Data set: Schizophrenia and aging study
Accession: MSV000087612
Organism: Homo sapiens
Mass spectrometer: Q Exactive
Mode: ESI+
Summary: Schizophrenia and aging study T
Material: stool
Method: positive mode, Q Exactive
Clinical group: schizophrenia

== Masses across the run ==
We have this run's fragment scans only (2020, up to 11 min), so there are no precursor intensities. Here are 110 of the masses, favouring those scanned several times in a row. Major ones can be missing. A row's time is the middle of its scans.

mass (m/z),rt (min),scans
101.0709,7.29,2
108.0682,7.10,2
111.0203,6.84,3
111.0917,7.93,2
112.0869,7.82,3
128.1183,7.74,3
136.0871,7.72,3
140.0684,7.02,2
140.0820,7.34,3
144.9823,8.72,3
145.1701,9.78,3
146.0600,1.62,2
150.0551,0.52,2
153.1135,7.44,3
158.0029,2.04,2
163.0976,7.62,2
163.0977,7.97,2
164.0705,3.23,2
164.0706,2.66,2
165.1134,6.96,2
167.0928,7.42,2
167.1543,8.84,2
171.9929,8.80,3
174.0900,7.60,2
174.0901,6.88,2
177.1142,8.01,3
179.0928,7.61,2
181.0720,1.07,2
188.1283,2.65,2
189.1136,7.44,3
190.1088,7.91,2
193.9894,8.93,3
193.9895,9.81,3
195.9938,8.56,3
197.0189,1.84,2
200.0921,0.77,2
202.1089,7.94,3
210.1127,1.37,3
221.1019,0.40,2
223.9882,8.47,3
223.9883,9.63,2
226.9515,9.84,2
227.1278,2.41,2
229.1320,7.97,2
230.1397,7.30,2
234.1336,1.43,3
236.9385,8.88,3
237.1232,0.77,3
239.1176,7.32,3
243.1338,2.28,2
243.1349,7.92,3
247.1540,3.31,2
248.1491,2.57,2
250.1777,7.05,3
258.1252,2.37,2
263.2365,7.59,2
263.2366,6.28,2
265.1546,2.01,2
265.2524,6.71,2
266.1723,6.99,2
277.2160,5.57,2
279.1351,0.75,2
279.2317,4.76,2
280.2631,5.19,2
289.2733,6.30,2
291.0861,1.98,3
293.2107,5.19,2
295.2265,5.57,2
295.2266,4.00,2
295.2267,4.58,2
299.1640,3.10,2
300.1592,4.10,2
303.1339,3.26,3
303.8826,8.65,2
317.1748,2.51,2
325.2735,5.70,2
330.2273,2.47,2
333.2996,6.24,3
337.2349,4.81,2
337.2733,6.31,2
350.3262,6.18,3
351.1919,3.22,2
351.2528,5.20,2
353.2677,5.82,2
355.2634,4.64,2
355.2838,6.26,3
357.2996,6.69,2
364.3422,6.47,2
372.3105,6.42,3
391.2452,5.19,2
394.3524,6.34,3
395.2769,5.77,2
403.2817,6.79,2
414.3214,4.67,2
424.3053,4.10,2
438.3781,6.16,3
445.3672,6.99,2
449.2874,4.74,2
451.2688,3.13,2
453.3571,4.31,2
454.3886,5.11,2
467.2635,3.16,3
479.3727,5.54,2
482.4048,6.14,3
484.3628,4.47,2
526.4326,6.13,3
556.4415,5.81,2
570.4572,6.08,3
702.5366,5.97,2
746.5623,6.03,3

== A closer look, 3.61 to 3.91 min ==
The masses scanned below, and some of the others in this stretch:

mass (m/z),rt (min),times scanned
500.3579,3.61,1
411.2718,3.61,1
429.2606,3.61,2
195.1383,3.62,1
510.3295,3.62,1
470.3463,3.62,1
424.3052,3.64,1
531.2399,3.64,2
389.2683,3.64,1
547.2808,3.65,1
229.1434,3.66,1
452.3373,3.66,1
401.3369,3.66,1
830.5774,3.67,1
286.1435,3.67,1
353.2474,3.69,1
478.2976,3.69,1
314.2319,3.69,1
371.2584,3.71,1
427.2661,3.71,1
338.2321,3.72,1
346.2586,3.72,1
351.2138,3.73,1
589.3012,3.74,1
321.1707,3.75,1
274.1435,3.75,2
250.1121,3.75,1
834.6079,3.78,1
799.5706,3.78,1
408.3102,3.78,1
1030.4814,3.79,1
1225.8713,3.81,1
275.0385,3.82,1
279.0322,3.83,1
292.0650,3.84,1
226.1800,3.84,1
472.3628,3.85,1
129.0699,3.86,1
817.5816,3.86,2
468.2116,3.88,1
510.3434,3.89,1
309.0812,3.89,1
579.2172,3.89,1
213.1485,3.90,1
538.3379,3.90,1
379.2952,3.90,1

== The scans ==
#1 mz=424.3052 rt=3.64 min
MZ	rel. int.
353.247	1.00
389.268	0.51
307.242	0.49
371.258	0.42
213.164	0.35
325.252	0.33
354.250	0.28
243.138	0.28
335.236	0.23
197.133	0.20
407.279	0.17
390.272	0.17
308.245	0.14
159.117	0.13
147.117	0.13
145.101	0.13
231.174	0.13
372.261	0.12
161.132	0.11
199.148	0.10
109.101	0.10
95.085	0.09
Likely 3-alpha-7-beta-12-keto, CC(CCC(=O)O)C1CCC2C3C(O)CC4CC(O)CCC4(C)C3CC(=O)C12C (C24H38O5, [M+NH4]+). Likely class: Steroids and steroid derivatives.
Possible structures for C24H38O5 [M+NH4]+ (probability): 3-alpha-7-beta-12-keto, CC(CCC(=O)O)C1CCC2C3C(O)CC4CC(O)CCC4(C)C3CC(=O)C12C (79%) | something else (21%)
Peak assignments: 407.279: C24H39O5+ (loss of NH3) | 389.268: C24H37O4+ (loss of H2O + NH3) | 371.258: C24H35O3+ (loss of 2 H2O + NH3) | 353.247: C24H33O2+ | 335.236: C24H31O+ | 325.252: C23H33O+ | 307.242: C23H31+ | 231.174: C16H23O+ | 213.164: C16H21+ | 199.148: C15H19+ | 197.133: C15H17+ | 161.132: C12H17+ | 159.117: C12H15+ | 147.117: C11H15+ | 145.101: C11H13+ | 109.101: C8H13+ | 95.085: C7H11+

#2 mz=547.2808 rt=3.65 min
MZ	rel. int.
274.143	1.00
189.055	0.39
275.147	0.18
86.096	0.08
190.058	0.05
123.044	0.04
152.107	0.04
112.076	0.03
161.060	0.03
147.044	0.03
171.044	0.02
Ion formula C32H39N2O6+; adduct and structure open.
Peak assignments: 274.143: C16H20NO3+ | 189.055: C11H9O3+ | 123.044: C7H7O2+ | 86.096: C5H12N+

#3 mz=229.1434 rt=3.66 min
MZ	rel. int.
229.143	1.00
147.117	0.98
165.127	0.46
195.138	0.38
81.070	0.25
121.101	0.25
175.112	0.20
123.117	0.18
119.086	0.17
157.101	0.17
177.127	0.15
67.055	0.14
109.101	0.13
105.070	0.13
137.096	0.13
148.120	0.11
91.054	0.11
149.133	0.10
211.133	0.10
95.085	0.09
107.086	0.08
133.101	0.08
A weak lead: FA 12:2;O2, C12H20O4, [M+H]+.
Peak assignments: 229.143: precursor | 211.133: C12H19O3+ (loss of H2O) | 175.112: C12H15O+ (loss of 3 H2O) | 165.127: C11H17O+ (loss of CH2O2 + H2O) | 157.101: C12H13+ | 149.133: C11H17+ (loss of CH4O4) | 147.117: C11H15+ | 137.096: C9H13O+ (loss of C3H8O3) | 133.101: C10H13+ | 123.117: C9H15+ | 121.101: C9H13+ | 119.086: C9H11+ | 109.101: C8H13+ | 107.086: C8H11+ | 105.070: C8H9+ | 95.085: C7H11+ | 91.054: C7H7+ | 81.070: C6H9+ | 67.055: C5H7+

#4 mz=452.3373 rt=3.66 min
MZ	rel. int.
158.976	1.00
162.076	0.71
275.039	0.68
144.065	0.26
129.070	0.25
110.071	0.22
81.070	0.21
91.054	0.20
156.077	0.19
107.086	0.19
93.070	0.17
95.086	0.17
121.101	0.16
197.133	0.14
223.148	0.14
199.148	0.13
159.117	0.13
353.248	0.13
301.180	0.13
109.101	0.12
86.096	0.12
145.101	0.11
Best ion formula, uncertain: C26H46NO5+. Another ion of the same compound would help confirm this.
Peak assignments: 353.248: C24H33O2+ | 223.148: C17H19+ | 199.148: C15H19+ | 197.133: C15H17+ | 162.076: C6H12NO4+ | 159.117: C12H15+ | 145.101: C11H13+ | 144.065: C6H10NO3+ | 129.070: C10H9+ | 121.101: C9H13+ | 109.101: C8H13+ | 107.086: C8H11+ | 95.086: C7H11+ | 93.070: C7H9+ | 91.054: C7H7+ | 86.096: C5H12N+ | 81.070: C6H9+

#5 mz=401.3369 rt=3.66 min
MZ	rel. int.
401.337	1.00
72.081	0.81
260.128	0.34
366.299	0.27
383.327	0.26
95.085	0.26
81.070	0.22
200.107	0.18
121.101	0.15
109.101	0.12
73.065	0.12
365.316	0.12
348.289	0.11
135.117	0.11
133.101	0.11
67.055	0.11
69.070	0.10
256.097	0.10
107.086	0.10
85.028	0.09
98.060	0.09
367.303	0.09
Likely formula C22H44N2O4 ([M+H]+, ion C22H45N2O4+).
Peak assignments: 401.337: precursor | 383.327: C22H43N2O3+ (loss of H2O) | 366.299: C22H40NO3+ (loss of H2O + NH3) | 365.316: C22H41N2O2+ (loss of 2 H2O) | 348.289: C22H38NO2+ (loss of 2 H2O + NH3) | 135.117: C10H15+ | 133.101: C10H13+ | 121.101: C9H13+ | 109.101: C8H13+ | 107.086: C8H11+ | 98.060: C5H8NO+ | 95.085: C7H11+ | 85.028: C4H5O2+ | 81.070: C6H9+ | 73.065: C4H9O+ | 72.081: C4H10N+ | 69.070: C5H9+ | 67.055: C5H7+

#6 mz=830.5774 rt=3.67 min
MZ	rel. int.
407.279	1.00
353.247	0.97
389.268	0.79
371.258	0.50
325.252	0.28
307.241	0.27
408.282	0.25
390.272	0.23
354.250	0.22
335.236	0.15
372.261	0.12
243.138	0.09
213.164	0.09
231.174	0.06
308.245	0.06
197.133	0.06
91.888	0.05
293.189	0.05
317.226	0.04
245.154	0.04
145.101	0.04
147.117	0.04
Comes out with scan 1, and the two masses fit one molecule, C24H38O5, as [M+NH4]+ there and [2M+NH4]+ here. Likely 3-alpha-7-beta-12-keto, CC(CCC(=O)O)C1CCC2C3C(O)CC4CC(O)CCC4(C)C3CC(=O)C12C (C24H38O5, [2M+NH4]+). Another ion of the same compound would help confirm this.
Peak assignments: 407.279: C24H39O5+ | 389.268: C24H37O4+ | 371.258: C24H35O3+ | 353.247: C24H33O2+ | 335.236: C24H31O+ | 325.252: C23H33O+ | 317.226: C24H29+ | 307.241: C23H31+ | 293.189: C21H25O+ | 245.154: C16H21O2+ | 243.138: C16H19O2+ | 231.174: C16H23O+ | 213.164: C16H21+ | 197.133: C15H17+ | 147.117: C11H15+ | 145.101: C11H13+

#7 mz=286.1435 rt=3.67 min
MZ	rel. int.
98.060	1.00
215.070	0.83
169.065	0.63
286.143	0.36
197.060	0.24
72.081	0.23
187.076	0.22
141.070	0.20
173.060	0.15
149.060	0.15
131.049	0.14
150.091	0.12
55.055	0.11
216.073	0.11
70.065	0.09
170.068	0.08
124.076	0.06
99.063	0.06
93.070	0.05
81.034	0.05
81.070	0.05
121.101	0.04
Likely formula C17H19NO3 ([M+H]+, ion C17H20NO3+).
Possible structures for C17H19NO3 [M+H]+ (probability): O=C(C=CC=CC=Cc1ccc(O)c(O)c1)N1CCCC1 (in silico) (17%) | something else (83%)
Peak assignments: 286.143: precursor | 215.070: C13H11O3+ (loss of C4H9N) | 197.060: C13H9O2+ (loss of C4H11NO) | 187.076: C12H11O2+ (loss of C5H9NO) | 173.060: C11H9O2+ | 169.065: C12H9O+ | 150.091: C9H12NO+ | 149.060: C9H9O2+ | 141.070: C11H9+ | 131.049: C9H7O+ | 124.076: C7H10NO+ | 121.101: C9H13+ | 98.060: C5H8NO+ | 93.070: C7H9+ | 81.070: C6H9+ | 81.034: C5H5O+ | 72.081: C4H10N+ | 70.065: C4H8N+ | 55.055: C4H7+

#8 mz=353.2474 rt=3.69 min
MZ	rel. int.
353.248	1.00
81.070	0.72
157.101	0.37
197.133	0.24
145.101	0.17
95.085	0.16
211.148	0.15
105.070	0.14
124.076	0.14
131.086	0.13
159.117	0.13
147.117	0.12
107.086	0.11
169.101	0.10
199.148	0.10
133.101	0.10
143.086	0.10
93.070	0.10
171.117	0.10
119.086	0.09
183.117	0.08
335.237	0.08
Ion formula C24H33O2+; adduct and structure open. Likely class: Steroids and steroid derivatives.
Peak assignments: 353.248: precursor | 335.237: C24H31O+ (loss of H2O) | 211.148: C16H19+ | 199.148: C15H19+ | 197.133: C15H17+ | 183.117: C14H15+ | 171.117: C13H15+ | 169.101: C13H13+ | 159.117: C12H15+ | 157.101: C12H13+ | 147.117: C11H15+ | 145.101: C11H13+ | 143.086: C11H11+ | 133.101: C10H13+ | 131.086: C10H11+ | 119.086: C9H11+ | 107.086: C8H11+ | 105.070: C8H9+ | 95.085: C7H11+ | 93.070: C7H9+ | 81.070: C6H9+

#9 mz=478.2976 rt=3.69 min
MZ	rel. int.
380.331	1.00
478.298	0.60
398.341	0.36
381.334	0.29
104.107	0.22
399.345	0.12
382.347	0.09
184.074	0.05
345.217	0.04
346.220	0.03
Best ion formula, uncertain: C27H44NO4S+.
Peak assignments: 478.298: precursor | 398.341: C27H44NO+ (loss of SO3) | 382.347: C27H44N+ (loss of O4S) | 380.331: C27H42N+ (loss of H2O4S) | 104.107: C5H14NO+

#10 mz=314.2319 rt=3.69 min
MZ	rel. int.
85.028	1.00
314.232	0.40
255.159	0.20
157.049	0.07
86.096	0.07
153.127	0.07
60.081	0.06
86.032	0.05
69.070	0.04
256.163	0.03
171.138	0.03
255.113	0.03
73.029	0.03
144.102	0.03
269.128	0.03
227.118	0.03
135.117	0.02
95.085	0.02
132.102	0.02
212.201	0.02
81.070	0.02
CAR 10:1, C17H31NO4, [M+H]+; acylcarnitine by its class-specific fragments.
Peak assignments: 314.232: precursor | 255.159: C14H23O4+ (loss of C3H9N) | 157.049: C7H9O4+ | 153.127: C10H17O+ | 86.096: C5H12N+ | 85.028: C4H5O2+ | 69.070: C5H9+ | 60.081: C3H10N+

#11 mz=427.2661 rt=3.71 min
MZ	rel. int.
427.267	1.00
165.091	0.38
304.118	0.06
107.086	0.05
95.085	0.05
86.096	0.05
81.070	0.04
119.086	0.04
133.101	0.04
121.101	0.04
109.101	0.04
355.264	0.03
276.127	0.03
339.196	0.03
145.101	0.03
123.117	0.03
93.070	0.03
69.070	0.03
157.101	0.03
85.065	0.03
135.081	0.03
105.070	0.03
By mass alone: 165.091 C10H13O2+, 157.101 C12H13+, 145.101 C11H13+, 135.081 C9H11O+, 133.101 C10H13+, 123.117 C9H15+, 121.101 C9H13+, 119.086 C9H11+, 109.101 C8H13+, 107.086 C8H11+, 105.070 C8H9+, 95.085 C7H11+, 93.070 C7H9+, 86.096 C5H12N+, 85.065 C5H9O+, 81.070 C6H9+, 69.070 C5H9+.

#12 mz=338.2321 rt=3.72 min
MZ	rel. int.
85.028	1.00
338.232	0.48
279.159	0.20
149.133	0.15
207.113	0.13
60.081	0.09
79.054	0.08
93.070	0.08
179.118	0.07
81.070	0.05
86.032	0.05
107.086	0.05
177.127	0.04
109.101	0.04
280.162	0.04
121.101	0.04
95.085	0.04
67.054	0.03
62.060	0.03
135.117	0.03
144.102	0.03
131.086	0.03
Fragments are those of a acylcarnitine. Mass fits CAR 12:3, C19H31NO4, as [M+H]+.
Peak assignments: 338.232: precursor | 279.159: C16H23O4+ (loss of C3H9N) | 177.127: C12H17O+ | 149.133: C11H17+ | 109.101: C8H13+ | 107.086: C8H11+ | 93.070: C7H9+ | 85.028: C4H5O2+ | 81.070: C6H9+ | 79.054: C6H7+ | 60.081: C3H10N+

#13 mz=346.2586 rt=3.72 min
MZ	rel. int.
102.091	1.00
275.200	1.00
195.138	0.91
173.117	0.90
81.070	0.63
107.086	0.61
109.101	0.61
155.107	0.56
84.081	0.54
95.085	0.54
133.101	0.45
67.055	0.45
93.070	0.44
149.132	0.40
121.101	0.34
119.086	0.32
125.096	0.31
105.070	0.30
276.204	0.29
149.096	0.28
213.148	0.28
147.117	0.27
Ion formula C18H36NO5+; adduct and structure open.
Peak assignments: 275.200: C18H27O2+ | 213.148: C12H21O3+ | 173.117: C9H17O3+ | 155.107: C9H15O2+ | 149.132: C11H17+ | 149.096: C10H13O+ | 147.117: C11H15+ | 133.101: C10H13+ | 125.096: C8H13O+ | 121.101: C9H13+ | 119.086: C9H11+ | 109.101: C8H13+ | 107.086: C8H11+ | 105.070: C8H9+ | 95.085: C7H11+ | 93.070: C7H9+ | 81.070: C6H9+ | 67.055: C5H7+

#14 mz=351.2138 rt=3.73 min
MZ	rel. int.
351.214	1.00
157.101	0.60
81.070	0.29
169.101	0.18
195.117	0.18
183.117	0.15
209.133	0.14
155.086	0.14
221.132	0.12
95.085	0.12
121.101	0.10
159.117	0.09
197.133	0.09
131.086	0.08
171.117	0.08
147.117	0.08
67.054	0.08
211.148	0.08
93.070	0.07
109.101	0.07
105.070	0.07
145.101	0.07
Best ion formula, uncertain: C18H32NaO5+. Another ion of the same compound would help confirm this.
Peak assignments: 351.214: precursor | 211.148: C16H19+ | 209.133: C16H17+ | 197.133: C15H17+ | 195.117: C15H15+ | 183.117: C14H15+ | 171.117: C13H15+ | 169.101: C13H13+ | 159.117: C12H15+ | 157.101: C12H13+ | 155.086: C12H11+ | 147.117: C11H15+ | 145.101: C11H13+ | 131.086: C10H11+ | 121.101: C9H13+ | 109.101: C8H13+ | 105.070: C8H9+ | 95.085: C7H11+ | 93.070: C7H9+ | 81.070: C6H9+ | 67.054: C5H7+

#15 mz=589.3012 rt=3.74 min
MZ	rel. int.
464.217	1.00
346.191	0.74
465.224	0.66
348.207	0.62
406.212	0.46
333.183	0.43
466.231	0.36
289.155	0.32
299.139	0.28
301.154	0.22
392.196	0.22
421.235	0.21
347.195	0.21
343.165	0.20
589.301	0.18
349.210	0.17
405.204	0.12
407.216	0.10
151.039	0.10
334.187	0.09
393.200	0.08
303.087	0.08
Likely formula C33H40N4O6 ([M+H]+, ion C33H41N4O6+).
Possible structures for C33H40N4O6 [M+H]+ (probability): CC=C1C(=CC2=NC(=Cc3[nH]c(CC4NC(=O)C(CC)=C4C)c(C)c3CCC(=O)O)C(CCC(=O)O)=C2C)NC(=O)C1C (in silico) (10%) | something else (90%)
Peak assignments: 589.301: precursor | 464.217: C26H30N3O5+ | 421.235: C25H31N3O3+• | 406.212: C24H28N3O3+ | 405.204: C24H27N3O3+• | 392.196: C23H26N3O3+ | 348.207: C22H26N3O+ | 346.191: C22H24N3O+ | 343.165: C19H23N2O4+ | 333.183: C21H23N3O+• | 303.087: C16H15O6+ | 301.154: C17H21N2O3+ | 299.139: C17H19N2O3+ | 289.155: C16H21N2O3+ | 151.039: C8H7O3+

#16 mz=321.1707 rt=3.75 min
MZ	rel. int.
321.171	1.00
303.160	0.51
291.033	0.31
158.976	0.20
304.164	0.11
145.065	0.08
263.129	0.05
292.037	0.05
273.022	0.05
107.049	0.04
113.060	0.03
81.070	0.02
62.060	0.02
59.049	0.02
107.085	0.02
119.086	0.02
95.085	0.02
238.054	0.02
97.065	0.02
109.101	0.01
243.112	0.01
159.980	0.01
Likely formula C19H20N4O ([M+H]+, ion C19H21N4O+).
Peak assignments: 321.171: precursor | 303.160: C19H19N4+ (loss of H2O) | 263.129: C16H15N4+ (loss of C3H6O) | 145.065: C10H9O+ | 107.085: C8H11+ | 107.049: C7H7O+ | 81.070: C6H9+ | 62.060: C2H8NO+ | 59.049: C3H7O+

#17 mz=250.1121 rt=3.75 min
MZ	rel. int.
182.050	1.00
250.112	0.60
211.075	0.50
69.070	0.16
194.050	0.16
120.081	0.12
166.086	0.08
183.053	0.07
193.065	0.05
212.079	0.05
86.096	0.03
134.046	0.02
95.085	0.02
[M+H]+ of C11H15N5S; best candidate, uncertain: N-(3-methylbut-2-enyl)-2-methylsulfanyl-7H-purin-6-amine, CSc1nc(NCC=C(C)C)c2[nH]cnc2n1.
Possible structures for C11H15N5S [M+H]+ (probability): N-(3-methylbut-2-enyl)-2-methylsulfanyl-7H-purin-6-amine, CSc1nc(NCC=C(C)C)c2[nH]cnc2n1 (57%) | something else (43%)
Peak assignments: 250.112: precursor | 194.050: C7H8N5S+ (loss of C4H8) | 182.050: C6H8N5S+ (loss of C5H8) | 120.081: C8H10N+ | 69.070: C5H9+

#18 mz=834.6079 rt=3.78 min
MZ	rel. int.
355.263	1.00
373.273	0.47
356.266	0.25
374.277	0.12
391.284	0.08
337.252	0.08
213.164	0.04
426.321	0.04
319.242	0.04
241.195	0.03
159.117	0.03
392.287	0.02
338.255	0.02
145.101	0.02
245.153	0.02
Best ion formula, uncertain: C48H84NO10+.
Peak assignments: 426.321: C24H44NO5+ | 391.284: C24H39O4+ | 373.273: C24H37O3+ | 355.263: C24H35O2+ | 337.252: C24H33O+ | 213.164: C16H21+

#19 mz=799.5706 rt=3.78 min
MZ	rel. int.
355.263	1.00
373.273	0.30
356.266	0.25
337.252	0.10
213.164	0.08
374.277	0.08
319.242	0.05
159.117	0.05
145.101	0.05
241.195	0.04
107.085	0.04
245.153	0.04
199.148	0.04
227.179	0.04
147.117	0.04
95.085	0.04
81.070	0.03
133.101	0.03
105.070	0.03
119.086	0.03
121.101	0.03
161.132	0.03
Ion formula C48H79O9+; adduct and structure open. Another ion of the same compound would help confirm this.
Peak assignments: 373.273: C24H37O3+ | 355.263: C24H35O2+ | 337.252: C24H33O+ | 319.242: C24H31+ | 245.153: C16H21O2+ | 241.195: C18H25+ | 213.164: C16H21+ | 159.117: C12H15+ | 145.101: C11H13+ | 107.085: C8H11+

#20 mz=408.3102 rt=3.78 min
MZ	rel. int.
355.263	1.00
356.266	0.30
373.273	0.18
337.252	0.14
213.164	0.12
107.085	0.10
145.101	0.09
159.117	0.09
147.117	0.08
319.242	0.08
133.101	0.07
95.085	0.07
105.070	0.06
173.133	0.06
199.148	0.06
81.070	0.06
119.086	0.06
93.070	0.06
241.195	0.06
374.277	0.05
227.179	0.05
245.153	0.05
[M+NH4]+ of C24H38O4; a weak lead is 7alpha-hydroxy-3-oxo-5beta-cholan-24-oate, CC(CCC(=O)O)C1CCC2C3C(O)CC4CC(=O)CCC4(C)C3CCC12C or something close to it. Likely class: Steroids and steroid derivatives.
Peak assignments: 373.273: C24H37O3+ (loss of H2O + NH3) | 355.263: C24H35O2+ (loss of 2 H2O + NH3) | 337.252: C24H33O+ | 319.242: C24H31+ | 213.164: C16H21+ | 199.148: C15H19+ | 173.133: C13H17+ | 159.117: C12H15+ | 147.117: C11H15+ | 145.101: C11H13+ | 133.101: C10H13+ | 119.086: C9H11+ | 107.085: C8H11+ | 105.070: C8H9+ | 95.085: C7H11+ | 93.070: C7H9+ | 81.070: C6H9+

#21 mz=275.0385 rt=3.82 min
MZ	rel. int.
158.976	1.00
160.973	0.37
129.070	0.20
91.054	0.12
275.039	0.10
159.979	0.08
Best ion formula, uncertain: C16H13Cl2+.
Peak assignments: 275.039: precursor | 158.976: C7H5Cl2+ | 129.070: C10H9+ | 91.054: C7H7+

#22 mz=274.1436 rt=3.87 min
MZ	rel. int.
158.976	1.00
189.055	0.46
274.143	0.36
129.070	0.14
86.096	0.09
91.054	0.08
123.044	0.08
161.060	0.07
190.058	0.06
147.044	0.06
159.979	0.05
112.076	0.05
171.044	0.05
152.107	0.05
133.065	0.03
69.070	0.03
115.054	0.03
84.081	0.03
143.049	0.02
Best ion formula, uncertain: C16H20NO3+. Some main peaks are unassigned, so the spectrum may be mixed.

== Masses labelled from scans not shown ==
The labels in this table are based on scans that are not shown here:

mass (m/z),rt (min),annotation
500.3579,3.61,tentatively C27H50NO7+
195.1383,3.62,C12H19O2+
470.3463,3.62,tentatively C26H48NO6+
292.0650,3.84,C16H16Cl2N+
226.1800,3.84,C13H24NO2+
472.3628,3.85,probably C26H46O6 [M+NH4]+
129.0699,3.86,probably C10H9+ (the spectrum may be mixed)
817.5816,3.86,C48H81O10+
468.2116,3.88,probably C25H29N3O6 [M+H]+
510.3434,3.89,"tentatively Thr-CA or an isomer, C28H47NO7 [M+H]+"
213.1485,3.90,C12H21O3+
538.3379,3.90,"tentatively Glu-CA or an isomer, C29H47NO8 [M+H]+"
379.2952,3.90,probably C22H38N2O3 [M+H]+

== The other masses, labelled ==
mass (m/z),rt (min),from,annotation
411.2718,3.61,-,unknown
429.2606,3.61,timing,probably [M+Na]+ of the molecule that gives 424.3052 (likely 3-alpha-7-beta-12-keto)
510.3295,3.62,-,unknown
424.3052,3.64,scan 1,"likely 3-alpha-7-beta-12-keto, C24H38O5 [M+NH4]+"
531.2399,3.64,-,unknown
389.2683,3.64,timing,probably [M+H-H2O]+ of the molecule that gives 424.3052 (likely 3-alpha-7-beta-12-keto)
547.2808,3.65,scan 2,C32H39N2O6+
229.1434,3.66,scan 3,"tentatively FA 12:2;O2, C12H20O4 [M+H]+"
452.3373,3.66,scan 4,tentatively C26H46NO5+
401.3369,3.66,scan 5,probably C22H44N2O4 [M+H]+
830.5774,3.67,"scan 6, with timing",probably [2M+NH4]+ of the molecule that gives 424.3052 (likely 3-alpha-7-beta-12-keto)
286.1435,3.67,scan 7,probably C17H19NO3 [M+H]+
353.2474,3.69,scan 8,C24H33O2+
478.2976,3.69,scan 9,tentatively C27H44NO4S+
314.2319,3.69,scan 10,"CAR 10:1, C17H31NO4 [M+H]+"
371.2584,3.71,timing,probably [M+H-2H2O]+ of the molecule that gives 424.3052 (likely 3-alpha-7-beta-12-keto)
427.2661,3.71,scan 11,unknown
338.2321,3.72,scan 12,"CAR 12:3, C19H31NO4 [M+H]+"
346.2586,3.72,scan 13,C18H36NO5+
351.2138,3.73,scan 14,tentatively C18H32NaO5+
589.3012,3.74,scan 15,probably C33H40N4O6 [M+H]+
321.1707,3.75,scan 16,probably C19H20N4O [M+H]+
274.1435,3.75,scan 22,tentatively C16H20NO3+ (the spectrum may be mixed)
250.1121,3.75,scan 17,"tentatively N-(3-methylbut-2-enyl)-2-methylsulfanyl-7H-purin-6-amine, C11H15N5S [M+H]+"
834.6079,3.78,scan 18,tentatively C48H84NO10+
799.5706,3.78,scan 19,probably C48H79O9+
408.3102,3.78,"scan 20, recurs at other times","tentatively 7alpha-hydroxy-3-oxo-5beta-cholan-24-oate or an isomer, C24H38O4 [M+NH4]+ (perhaps background, or a peak's tail)"
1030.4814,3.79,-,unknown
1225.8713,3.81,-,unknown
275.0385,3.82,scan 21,tentatively C16H13Cl2+
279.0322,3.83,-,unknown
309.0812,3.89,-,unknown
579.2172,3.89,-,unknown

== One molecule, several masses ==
- At 3.64 min, 5 masses probably come from one molecule, likely 3-alpha-7-beta-12-keto (C24H38O5): 424.3052 [M+NH4]+, 429.2606 [M+Na]+, 389.2683 [M+H-H2O]+, 371.2584 [M+H-2H2O]+ and 830.5774 [2M+NH4]+.